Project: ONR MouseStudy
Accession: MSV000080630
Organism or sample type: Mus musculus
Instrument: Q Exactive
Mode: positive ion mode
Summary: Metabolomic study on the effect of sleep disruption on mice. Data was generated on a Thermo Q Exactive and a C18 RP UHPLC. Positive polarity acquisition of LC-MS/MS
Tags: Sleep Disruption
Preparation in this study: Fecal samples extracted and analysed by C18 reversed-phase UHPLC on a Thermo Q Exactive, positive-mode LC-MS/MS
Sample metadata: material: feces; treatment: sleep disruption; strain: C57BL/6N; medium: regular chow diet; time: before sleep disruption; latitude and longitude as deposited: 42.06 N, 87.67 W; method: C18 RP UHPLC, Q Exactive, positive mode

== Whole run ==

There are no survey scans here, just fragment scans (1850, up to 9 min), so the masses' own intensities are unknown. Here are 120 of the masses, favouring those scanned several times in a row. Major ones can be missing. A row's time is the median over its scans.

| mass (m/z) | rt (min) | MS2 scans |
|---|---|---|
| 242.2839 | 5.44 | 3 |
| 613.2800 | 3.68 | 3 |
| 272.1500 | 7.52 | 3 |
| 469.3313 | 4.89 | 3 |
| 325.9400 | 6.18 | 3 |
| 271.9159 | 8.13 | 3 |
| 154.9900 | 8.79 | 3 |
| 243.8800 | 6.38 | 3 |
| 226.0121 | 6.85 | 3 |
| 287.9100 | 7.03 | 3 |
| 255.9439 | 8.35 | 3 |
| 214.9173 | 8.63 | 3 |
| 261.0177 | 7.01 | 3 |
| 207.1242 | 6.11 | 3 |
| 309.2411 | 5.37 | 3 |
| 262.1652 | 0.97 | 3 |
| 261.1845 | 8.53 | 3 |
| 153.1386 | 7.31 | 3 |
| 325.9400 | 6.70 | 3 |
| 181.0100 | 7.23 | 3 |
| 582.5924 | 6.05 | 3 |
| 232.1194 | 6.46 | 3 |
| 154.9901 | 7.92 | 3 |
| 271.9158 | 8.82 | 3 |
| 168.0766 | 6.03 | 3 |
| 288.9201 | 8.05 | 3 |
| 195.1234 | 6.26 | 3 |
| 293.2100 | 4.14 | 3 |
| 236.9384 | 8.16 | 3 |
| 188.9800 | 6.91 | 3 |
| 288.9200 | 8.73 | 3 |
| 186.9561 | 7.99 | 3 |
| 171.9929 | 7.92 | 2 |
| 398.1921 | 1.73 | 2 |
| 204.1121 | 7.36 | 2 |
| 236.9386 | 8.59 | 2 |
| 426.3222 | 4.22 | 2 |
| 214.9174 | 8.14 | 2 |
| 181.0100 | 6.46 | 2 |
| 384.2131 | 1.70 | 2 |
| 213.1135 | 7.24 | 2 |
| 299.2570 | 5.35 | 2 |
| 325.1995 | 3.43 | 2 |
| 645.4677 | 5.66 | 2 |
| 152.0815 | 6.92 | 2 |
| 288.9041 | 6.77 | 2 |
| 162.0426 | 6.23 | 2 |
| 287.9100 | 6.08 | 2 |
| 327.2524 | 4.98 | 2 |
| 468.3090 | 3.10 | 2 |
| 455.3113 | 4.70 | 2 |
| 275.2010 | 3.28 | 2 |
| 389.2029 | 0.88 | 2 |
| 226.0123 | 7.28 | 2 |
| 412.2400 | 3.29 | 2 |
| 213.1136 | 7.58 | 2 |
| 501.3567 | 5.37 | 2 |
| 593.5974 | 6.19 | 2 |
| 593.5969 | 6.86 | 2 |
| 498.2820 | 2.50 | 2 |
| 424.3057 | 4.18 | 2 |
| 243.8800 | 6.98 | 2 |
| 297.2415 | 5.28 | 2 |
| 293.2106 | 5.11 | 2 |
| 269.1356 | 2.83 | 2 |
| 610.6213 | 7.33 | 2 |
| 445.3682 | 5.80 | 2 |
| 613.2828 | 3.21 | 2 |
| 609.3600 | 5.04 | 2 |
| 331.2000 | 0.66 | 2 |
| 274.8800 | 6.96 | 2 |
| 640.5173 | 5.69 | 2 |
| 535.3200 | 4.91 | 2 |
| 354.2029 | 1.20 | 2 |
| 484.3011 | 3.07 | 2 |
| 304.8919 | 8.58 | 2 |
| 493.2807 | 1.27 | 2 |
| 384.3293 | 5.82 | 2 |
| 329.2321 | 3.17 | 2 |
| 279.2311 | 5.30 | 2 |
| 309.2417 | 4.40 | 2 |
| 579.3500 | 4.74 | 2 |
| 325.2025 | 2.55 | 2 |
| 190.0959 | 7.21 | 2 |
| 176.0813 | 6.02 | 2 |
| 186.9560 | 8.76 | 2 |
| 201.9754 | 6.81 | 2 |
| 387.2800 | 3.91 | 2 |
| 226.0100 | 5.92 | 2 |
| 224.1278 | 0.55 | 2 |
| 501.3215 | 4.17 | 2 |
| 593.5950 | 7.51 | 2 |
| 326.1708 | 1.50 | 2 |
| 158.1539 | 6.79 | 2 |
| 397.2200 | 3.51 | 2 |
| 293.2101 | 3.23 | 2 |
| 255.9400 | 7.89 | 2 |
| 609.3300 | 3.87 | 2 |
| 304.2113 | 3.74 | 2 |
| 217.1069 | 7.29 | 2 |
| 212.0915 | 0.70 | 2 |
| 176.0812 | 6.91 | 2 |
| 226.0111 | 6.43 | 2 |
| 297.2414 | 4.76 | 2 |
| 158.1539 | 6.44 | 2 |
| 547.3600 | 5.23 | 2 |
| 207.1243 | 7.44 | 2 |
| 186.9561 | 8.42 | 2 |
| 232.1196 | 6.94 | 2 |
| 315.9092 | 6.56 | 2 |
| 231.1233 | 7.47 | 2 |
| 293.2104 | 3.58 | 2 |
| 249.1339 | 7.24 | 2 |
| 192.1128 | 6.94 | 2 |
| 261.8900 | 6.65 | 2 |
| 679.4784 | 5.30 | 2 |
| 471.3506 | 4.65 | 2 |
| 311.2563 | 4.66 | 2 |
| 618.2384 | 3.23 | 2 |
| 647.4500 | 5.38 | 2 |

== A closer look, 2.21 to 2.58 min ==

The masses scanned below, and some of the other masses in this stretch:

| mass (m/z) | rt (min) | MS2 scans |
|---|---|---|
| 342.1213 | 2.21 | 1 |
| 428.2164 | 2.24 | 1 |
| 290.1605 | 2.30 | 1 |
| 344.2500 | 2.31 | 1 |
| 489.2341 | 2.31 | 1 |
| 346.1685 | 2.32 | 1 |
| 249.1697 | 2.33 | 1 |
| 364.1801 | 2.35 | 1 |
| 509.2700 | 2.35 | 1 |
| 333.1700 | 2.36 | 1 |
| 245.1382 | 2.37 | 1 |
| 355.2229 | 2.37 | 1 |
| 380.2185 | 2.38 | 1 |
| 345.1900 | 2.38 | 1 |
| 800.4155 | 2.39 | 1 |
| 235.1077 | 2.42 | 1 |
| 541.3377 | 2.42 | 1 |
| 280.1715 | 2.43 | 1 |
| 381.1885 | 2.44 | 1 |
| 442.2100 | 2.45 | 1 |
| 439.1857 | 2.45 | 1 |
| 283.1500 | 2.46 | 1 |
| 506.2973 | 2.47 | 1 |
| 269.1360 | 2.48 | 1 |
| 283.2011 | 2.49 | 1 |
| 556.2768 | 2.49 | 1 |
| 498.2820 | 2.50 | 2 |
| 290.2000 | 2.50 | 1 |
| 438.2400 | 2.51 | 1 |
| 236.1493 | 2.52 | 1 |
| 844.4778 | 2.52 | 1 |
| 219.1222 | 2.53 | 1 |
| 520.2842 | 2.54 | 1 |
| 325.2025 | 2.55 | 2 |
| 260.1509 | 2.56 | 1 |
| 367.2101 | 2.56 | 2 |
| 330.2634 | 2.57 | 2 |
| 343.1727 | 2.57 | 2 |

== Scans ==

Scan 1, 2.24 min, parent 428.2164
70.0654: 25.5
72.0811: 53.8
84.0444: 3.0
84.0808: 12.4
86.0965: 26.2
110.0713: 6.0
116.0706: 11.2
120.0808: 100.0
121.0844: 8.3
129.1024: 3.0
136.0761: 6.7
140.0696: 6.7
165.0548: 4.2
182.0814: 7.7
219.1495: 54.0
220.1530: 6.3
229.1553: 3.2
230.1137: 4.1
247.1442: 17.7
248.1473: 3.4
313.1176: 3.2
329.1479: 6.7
Tentatively Val-Phe-Tyr, CC(C)C(N)C(=O)NC(Cc1ccccc1)C(=O)NC(Cc1ccc(O)cc1)C(=O)O or a related isomer (C23H29N3O5, [M+H]+).
Assigned peaks:
70.0654: C4H8N+
72.0811: C4H10N+
84.0808: C5H10N+
86.0965: C5H12N+
110.0713: C5H8N3+
116.0706: C5H10NO2+
120.0808: C8H10N+
136.0761: C8H10NO+
140.0696: C7H10NO2+
165.0548: C9H9O3+
182.0814: C9H12NO3+
219.1495: C13H19N2O+
230.1137: C9H16N3O4+
247.1442: C14H19N2O2+
329.1479: C18H21N2O4+

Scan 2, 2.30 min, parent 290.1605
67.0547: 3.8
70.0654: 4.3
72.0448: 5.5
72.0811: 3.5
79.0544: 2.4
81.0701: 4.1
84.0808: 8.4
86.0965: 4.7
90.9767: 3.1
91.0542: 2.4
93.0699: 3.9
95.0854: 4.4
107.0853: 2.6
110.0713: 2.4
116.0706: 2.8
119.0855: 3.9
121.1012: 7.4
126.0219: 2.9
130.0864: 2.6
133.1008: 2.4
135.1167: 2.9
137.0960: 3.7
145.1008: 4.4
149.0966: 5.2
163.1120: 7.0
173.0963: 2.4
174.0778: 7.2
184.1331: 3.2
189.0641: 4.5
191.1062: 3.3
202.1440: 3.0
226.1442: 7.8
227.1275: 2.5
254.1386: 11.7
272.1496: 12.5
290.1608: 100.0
Tentative formulas, best first: C13H24NO6+, score 0.69. The first would be C13H23NO6 as [M+H]+. Under C13H24NO6+: assigned product ions: 272.1496 C13H22NO5+, 254.1386 C13H20NO4+, 227.1275 C12H19O4+, 226.1442 C12H20NO3+, 202.1440 C10H20NO3+, 191.1062 C12H15O2+, 184.1331 C10H18NO2+, 173.0963 C12H13O+, 163.1120 C11H15O+, 149.0966 C10H13O+, 145.1008 C11H13+, 137.0960 C9H13O+, 135.1167 C10H15+, 130.0864 C6H12NO2+, 119.0855 C9H11+, 116.0706 C5H10NO2+, 107.0853 C8H11+, 95.0854 C7H11+, 93.0699 C7H9+, 91.0542 C7H7+, 86.0965 C5H12N+, 84.0808 C5H10N+, 81.0701 C6H9+, 79.0544 C6H7+, 72.0811 C4H10N+, 72.0448 C3H6NO+, 70.0654 C4H8N+, 67.0547 C5H7+. Losses from the precursor: H2O to 272.1496, 2 H2O to 254.1386, CH2O2 + H2O to 226.1442.

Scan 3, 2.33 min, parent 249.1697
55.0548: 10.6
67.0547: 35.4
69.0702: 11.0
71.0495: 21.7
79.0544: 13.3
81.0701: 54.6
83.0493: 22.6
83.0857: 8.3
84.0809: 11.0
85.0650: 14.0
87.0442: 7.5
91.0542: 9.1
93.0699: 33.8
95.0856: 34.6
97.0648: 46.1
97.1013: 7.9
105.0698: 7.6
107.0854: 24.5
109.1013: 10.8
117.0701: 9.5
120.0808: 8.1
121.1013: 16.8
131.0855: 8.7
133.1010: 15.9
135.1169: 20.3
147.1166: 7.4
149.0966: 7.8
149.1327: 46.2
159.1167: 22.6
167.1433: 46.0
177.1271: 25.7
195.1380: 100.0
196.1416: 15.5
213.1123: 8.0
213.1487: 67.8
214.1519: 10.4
Losses from the precursor: 2 H2O to 213.1487, 3 H2O to 195.1380. Small ions: 120.0808 C8H10N+, 97.1013 C7H13+, 87.0442 C4H7O2+, 84.0809 C5H10N+, 83.0857 C6H11+, 69.0702 C5H9+, 55.0548 C4H7+.

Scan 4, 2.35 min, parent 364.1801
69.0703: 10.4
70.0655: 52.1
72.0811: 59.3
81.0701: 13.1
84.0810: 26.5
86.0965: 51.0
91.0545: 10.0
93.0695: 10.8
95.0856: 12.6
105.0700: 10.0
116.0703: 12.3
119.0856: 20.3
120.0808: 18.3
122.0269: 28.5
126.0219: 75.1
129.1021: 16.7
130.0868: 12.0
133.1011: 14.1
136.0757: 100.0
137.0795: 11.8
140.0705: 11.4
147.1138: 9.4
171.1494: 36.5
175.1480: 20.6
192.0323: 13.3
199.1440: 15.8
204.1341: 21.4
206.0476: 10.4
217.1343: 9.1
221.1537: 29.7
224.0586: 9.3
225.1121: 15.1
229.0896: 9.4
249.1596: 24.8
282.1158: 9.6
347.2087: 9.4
Small ions: 120.0808 C8H10N+, 119.0856 C9H11+, 116.0703 C5H10NO2+, 105.0700 C8H9+, 95.0856 C7H11+, 93.0695 C7H9+, 91.0545 C7H7+, 86.0965 C5H12N+, 84.0810 C5H10N+, 81.0701 C6H9+, 72.0811 C4H10N+, 70.0655 C4H8N+, 69.0703 C5H9+.

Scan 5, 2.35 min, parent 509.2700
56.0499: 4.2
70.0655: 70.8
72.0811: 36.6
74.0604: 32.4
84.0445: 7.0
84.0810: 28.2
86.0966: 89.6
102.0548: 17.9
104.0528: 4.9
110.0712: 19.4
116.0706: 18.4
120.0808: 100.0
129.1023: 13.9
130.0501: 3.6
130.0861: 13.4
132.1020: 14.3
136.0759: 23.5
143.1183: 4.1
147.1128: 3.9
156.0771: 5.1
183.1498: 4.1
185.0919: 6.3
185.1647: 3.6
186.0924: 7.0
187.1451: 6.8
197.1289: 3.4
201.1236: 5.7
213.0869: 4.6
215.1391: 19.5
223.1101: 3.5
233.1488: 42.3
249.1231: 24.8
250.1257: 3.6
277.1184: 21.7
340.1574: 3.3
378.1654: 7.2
Tentative formulas, best first: C22H41N2O11+, score 0.10. Small ions: 120.0808 C8H10N+, 116.0706 C5H10NO2+, 102.0548 C4H8NO2+, 86.0966 C5H12N+, 84.0810 C5H10N+, 84.0445 C4H6NO+, 74.0604 C3H8NO+, 72.0811 C4H10N+, 70.0655 C4H8N+.

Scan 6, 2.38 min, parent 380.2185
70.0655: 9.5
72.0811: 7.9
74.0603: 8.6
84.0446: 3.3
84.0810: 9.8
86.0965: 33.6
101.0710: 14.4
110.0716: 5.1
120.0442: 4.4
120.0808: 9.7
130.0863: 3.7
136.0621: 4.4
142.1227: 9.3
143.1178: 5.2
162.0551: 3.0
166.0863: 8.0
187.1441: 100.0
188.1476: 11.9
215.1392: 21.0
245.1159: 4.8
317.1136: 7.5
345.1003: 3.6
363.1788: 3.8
Tentatively Thr-Ile-Phe, CCC(C)C(NC(=O)C(N)C(C)O)C(=O)NC(Cc1ccccc1)C(=O)O or a related isomer (C19H29N3O5, [M+H]+). Class: Polypeptides.
Assigned peaks:
70.0655: C4H8N+
72.0811: C4H10N+
74.0603: C3H8NO+
84.0810: C5H10N+
86.0965: C5H12N+
101.0710: C4H9N2O+
110.0716: C5H8N3+
120.0442: C7H6NO+
120.0808: C8H10N+
142.1227: C8H16NO+
143.1178: C7H15N2O+
166.0863: C9H12NO2+
187.1441: C9H19N2O2+
215.1392: C10H19N2O3+

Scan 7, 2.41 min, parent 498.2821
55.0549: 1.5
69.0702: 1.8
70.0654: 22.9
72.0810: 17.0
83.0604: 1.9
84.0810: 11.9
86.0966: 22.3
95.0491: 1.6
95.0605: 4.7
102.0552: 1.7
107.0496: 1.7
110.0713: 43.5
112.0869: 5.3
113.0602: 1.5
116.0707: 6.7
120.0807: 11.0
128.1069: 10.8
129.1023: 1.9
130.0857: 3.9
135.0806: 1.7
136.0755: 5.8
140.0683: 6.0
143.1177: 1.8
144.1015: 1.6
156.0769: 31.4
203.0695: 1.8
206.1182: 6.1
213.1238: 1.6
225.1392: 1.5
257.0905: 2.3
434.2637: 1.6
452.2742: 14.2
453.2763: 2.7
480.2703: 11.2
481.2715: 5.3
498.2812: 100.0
Tentative formulas, best first: C24H40N3O8+, score 0.48. Losses from the precursor: H2O to 480.2703. Small ions: 120.0807 C8H10N+, 116.0707 C5H10NO2+, 95.0605 C5H7N2+, 86.0966 C5H12N+, 84.0810 C5H10N+, 72.0810 C4H10N+, 70.0654 C4H8N+.

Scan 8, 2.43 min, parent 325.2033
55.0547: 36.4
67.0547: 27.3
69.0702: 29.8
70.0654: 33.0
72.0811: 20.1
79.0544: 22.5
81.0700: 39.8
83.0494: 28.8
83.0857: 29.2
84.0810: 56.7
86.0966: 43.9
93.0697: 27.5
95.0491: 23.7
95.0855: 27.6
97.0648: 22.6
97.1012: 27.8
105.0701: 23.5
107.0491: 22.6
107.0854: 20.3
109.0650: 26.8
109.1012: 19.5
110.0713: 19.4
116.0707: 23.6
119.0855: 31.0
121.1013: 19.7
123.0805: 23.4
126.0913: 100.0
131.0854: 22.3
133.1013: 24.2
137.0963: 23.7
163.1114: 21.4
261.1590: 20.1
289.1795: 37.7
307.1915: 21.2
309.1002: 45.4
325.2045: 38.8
Losses from the precursor: H2O to 307.1915. Small ions: 131.0854 C10H11+, 119.0855 C9H11+, 116.0707 C5H10NO2+, 109.1012 C8H13+, 107.0854 C8H11+, 105.0701 C8H9+, 97.1012 C7H13+, 95.0855 C7H11+, 93.0697 C7H9+, 86.0966 C5H12N+, 84.0810 C5H10N+, 83.0857 C6H11+, 81.0700 C6H9+, 79.0544 C6H7+, 72.0811 C4H10N+, 70.0654 C4H8N+, 69.0702 C5H9+, 67.0547 C5H7+, 55.0547 C4H7+.

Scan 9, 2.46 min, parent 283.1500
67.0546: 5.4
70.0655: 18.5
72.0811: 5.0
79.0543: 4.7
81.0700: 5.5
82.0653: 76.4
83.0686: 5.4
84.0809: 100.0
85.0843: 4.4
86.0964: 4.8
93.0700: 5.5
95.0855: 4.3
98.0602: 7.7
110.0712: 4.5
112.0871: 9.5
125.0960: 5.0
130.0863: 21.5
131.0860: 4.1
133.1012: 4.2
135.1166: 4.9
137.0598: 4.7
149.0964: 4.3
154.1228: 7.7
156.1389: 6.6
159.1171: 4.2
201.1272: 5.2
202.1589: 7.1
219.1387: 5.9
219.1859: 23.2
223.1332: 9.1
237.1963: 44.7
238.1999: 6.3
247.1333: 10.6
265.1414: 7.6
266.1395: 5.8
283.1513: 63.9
Small ions: 93.0700 C7H9+, 84.0809 C5H10N+, 82.0653 C5H8N+, 81.0700 C6H9+, 72.0811 C4H10N+, 70.0655 C4H8N+, 67.0546 C5H7+.

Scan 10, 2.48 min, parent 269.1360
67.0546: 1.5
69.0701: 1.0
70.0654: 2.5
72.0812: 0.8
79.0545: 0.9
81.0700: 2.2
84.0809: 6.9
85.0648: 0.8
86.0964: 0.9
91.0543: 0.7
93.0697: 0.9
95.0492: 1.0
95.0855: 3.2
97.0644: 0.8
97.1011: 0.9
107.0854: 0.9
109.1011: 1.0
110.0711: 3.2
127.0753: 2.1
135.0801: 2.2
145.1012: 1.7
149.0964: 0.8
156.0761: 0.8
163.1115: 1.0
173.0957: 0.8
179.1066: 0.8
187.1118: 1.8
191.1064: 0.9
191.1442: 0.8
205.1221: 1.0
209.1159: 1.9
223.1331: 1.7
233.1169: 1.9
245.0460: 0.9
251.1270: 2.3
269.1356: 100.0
Losses from the precursor: H2O to 251.1270, C2H4O2 to 209.1159. Small ions: 145.1012 C11H13+, 109.1011 C8H13+, 107.0854 C8H11+, 97.1011 C7H13+, 95.0855 C7H11+, 93.0697 C7H9+, 91.0543 C7H7+, 86.0964 C5H12N+, 84.0809 C5H10N+, 81.0700 C6H9+, 79.0545 C6H7+, 72.0812 C4H10N+, 70.0654 C4H8N+, 69.0701 C5H9+, 67.0546 C5H7+.

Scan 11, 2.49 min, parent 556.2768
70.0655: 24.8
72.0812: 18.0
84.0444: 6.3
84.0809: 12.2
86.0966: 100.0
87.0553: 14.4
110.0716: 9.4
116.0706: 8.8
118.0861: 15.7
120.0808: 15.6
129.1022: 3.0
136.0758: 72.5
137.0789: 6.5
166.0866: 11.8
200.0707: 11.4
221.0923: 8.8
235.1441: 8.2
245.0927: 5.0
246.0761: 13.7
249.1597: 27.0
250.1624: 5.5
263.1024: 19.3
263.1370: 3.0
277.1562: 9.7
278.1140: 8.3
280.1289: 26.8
Composition C28H38N5O7+; not identified further. Class: Polypeptides.
Assigned peaks:
70.0655: C4H8N+
72.0812: C4H10N+
84.0444: C4H6NO+
84.0809: C5H10N+
86.0966: C5H12N+
87.0553: C3H7N2O+
110.0716: C5H8N3+
116.0706: C5H10NO2+
118.0861: C5H12NO2+
120.0808: C8H10N+
136.0758: C8H10NO+
166.0866: C9H12NO2+
200.0707: C12H10NO2+
221.0923: C11H13N2O3+
235.1441: C13H19N2O2+
245.0927: C13H13N2O3+
249.1597: C14H21N2O2+
263.1024: C13H15N2O4+
277.1562: C15H21N2O3+
278.1140: C13H16N3O4+
280.1289: C13H18N3O4+

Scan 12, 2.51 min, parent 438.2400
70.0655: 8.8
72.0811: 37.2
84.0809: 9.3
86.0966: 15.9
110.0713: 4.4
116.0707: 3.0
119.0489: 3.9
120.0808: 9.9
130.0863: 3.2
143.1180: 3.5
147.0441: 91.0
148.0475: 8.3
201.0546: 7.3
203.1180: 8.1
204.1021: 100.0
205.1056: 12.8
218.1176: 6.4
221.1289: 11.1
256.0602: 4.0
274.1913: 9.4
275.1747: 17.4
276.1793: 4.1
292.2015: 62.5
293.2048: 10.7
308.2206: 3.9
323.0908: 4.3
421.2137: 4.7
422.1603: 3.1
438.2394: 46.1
Tentative: Dicoumaroyl Spermidine (C25H31N3O4, [M+H]+), O=C(C=Cc1ccc(O)cc1)NCCCCNCCCNC(=O)C=Cc1ccc(O)cc1, or a close isomer.
Assigned peaks:
72.0811: C4H10N+
119.0489: C8H7O+
147.0441: C9H7O2+
203.1180: C12H15N2O+
204.1021: C12H14NO2+
221.1289: C12H17N2O2+
274.1913: C16H24N3O+
275.1747: C16H23N2O2+
292.2015: C16H26N3O2+
438.2394: precursor

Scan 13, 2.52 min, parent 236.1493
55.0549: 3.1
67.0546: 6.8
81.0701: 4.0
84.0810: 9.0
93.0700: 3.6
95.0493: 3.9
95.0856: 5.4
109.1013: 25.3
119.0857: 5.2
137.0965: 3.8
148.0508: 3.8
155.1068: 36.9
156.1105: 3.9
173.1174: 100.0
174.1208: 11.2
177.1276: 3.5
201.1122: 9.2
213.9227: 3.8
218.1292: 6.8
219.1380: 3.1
Likely formula C10H18O5 ([M+NH4]+, ion C10H22NO5+).
Ranked candidates for C10H18O5 [M+NH4]+:
2-Hydroxydecanedioic acid, O=C(O)CCCCCCCC(O)C(=O)O: 0.24
other: 0.76
Assigned peaks:
67.0546: C5H7+
95.0856: C7H11+
109.1013: C8H13+
119.0857: C9H11+
155.1068: C9H15O2+
173.1174: C9H17O3+
201.1122: C10H17O4+

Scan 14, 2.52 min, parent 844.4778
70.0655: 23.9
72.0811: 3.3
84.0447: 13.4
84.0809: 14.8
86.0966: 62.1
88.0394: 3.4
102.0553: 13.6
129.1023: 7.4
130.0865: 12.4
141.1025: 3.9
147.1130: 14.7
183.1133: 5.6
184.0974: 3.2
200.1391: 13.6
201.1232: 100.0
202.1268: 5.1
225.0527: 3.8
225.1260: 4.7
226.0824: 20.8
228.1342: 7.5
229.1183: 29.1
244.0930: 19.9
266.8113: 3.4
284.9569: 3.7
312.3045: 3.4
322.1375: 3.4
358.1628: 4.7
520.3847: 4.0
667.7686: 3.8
Likely formula C37H65N9O13 ([M+H]+, ion C37H66N9O13+).
Assigned peaks:
70.0655: C4H8N+
84.0447: C4H6NO+
84.0809: C5H10N+
86.0966: C5H12N+
102.0553: C4H8NO2+
129.1023: C6H13N2O+
130.0865: C6H12NO2+
147.1130: C6H15N2O2+
183.1133: C9H15N2O2+
200.1391: C9H18N3O2+
201.1232: C9H17N2O3+
228.1342: C10H18N3O3+

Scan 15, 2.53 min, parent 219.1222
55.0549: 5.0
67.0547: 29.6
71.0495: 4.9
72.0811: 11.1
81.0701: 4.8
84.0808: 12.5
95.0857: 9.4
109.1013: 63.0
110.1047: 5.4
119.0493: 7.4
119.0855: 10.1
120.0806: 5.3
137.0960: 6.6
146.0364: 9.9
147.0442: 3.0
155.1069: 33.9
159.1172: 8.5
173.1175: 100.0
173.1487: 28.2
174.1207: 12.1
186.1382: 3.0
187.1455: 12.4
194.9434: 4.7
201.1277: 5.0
Comes out with scan 13, and the two masses fit one molecule, C10H18O5, as [M+NH4]+ there and [M+H]+ here. Going by this scan only: Losses from the precursor: CH2O2 to 173.1175, CH2O2 + H2O to 155.1069. Small ions: 159.1172 C12H15+, 120.0806 C8H10N+, 119.0855 C9H11+, 109.1013 C8H13+, 95.0857 C7H11+, 84.0808 C5H10N+, 72.0811 C4H10N+, 67.0547 C5H7+.

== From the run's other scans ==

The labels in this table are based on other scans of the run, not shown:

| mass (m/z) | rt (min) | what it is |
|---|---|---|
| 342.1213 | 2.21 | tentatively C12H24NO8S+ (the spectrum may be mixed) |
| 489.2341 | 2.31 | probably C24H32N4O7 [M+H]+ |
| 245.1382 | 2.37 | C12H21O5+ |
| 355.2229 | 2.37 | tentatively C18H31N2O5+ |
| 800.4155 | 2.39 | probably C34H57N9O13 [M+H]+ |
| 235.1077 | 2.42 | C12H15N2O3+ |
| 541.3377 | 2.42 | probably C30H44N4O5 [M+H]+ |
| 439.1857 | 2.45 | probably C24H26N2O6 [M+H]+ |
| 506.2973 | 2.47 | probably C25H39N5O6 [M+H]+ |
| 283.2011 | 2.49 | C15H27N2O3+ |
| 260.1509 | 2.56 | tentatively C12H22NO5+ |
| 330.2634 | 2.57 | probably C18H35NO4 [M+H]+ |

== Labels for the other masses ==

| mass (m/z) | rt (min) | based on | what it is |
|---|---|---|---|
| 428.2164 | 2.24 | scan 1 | tentatively Val-Phe-Tyr or an isomer, C23H29N3O5 [M+H]+ |
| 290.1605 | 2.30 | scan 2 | unknown |
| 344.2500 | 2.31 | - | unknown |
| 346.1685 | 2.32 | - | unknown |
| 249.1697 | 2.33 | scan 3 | unknown |
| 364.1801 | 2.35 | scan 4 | unknown |
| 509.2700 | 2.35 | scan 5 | unknown |
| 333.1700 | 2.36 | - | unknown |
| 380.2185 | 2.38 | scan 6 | tentatively Thr-Ile-Phe or an isomer, C19H29N3O5 [M+H]+ |
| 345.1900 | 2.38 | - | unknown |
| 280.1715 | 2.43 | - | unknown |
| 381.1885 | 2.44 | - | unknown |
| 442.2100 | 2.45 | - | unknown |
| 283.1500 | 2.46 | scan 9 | unknown |
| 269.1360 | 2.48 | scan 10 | unknown |
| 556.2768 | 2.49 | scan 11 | C28H38N5O7+ |
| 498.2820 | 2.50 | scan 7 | unknown |
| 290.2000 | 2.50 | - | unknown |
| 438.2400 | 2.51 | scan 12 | tentatively Dicoumaroyl Spermidine or an isomer, C25H31N3O4 [M+H]+ |
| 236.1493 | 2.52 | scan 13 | probably C10H18O5 [M+NH4]+ |
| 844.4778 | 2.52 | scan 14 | probably C37H65N9O13 [M+H]+ |
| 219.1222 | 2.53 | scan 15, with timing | probably [M+H]+ of the molecule that gives 236.1493 (C10H18O5) |
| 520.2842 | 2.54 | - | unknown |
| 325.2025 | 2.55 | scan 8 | unknown |
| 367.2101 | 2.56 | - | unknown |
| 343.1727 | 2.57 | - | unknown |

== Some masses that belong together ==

- At 2.52 min, 2 masses probably come from one molecule, C10H18O5: 236.1493 [M+NH4]+ and 219.1222 [M+H]+.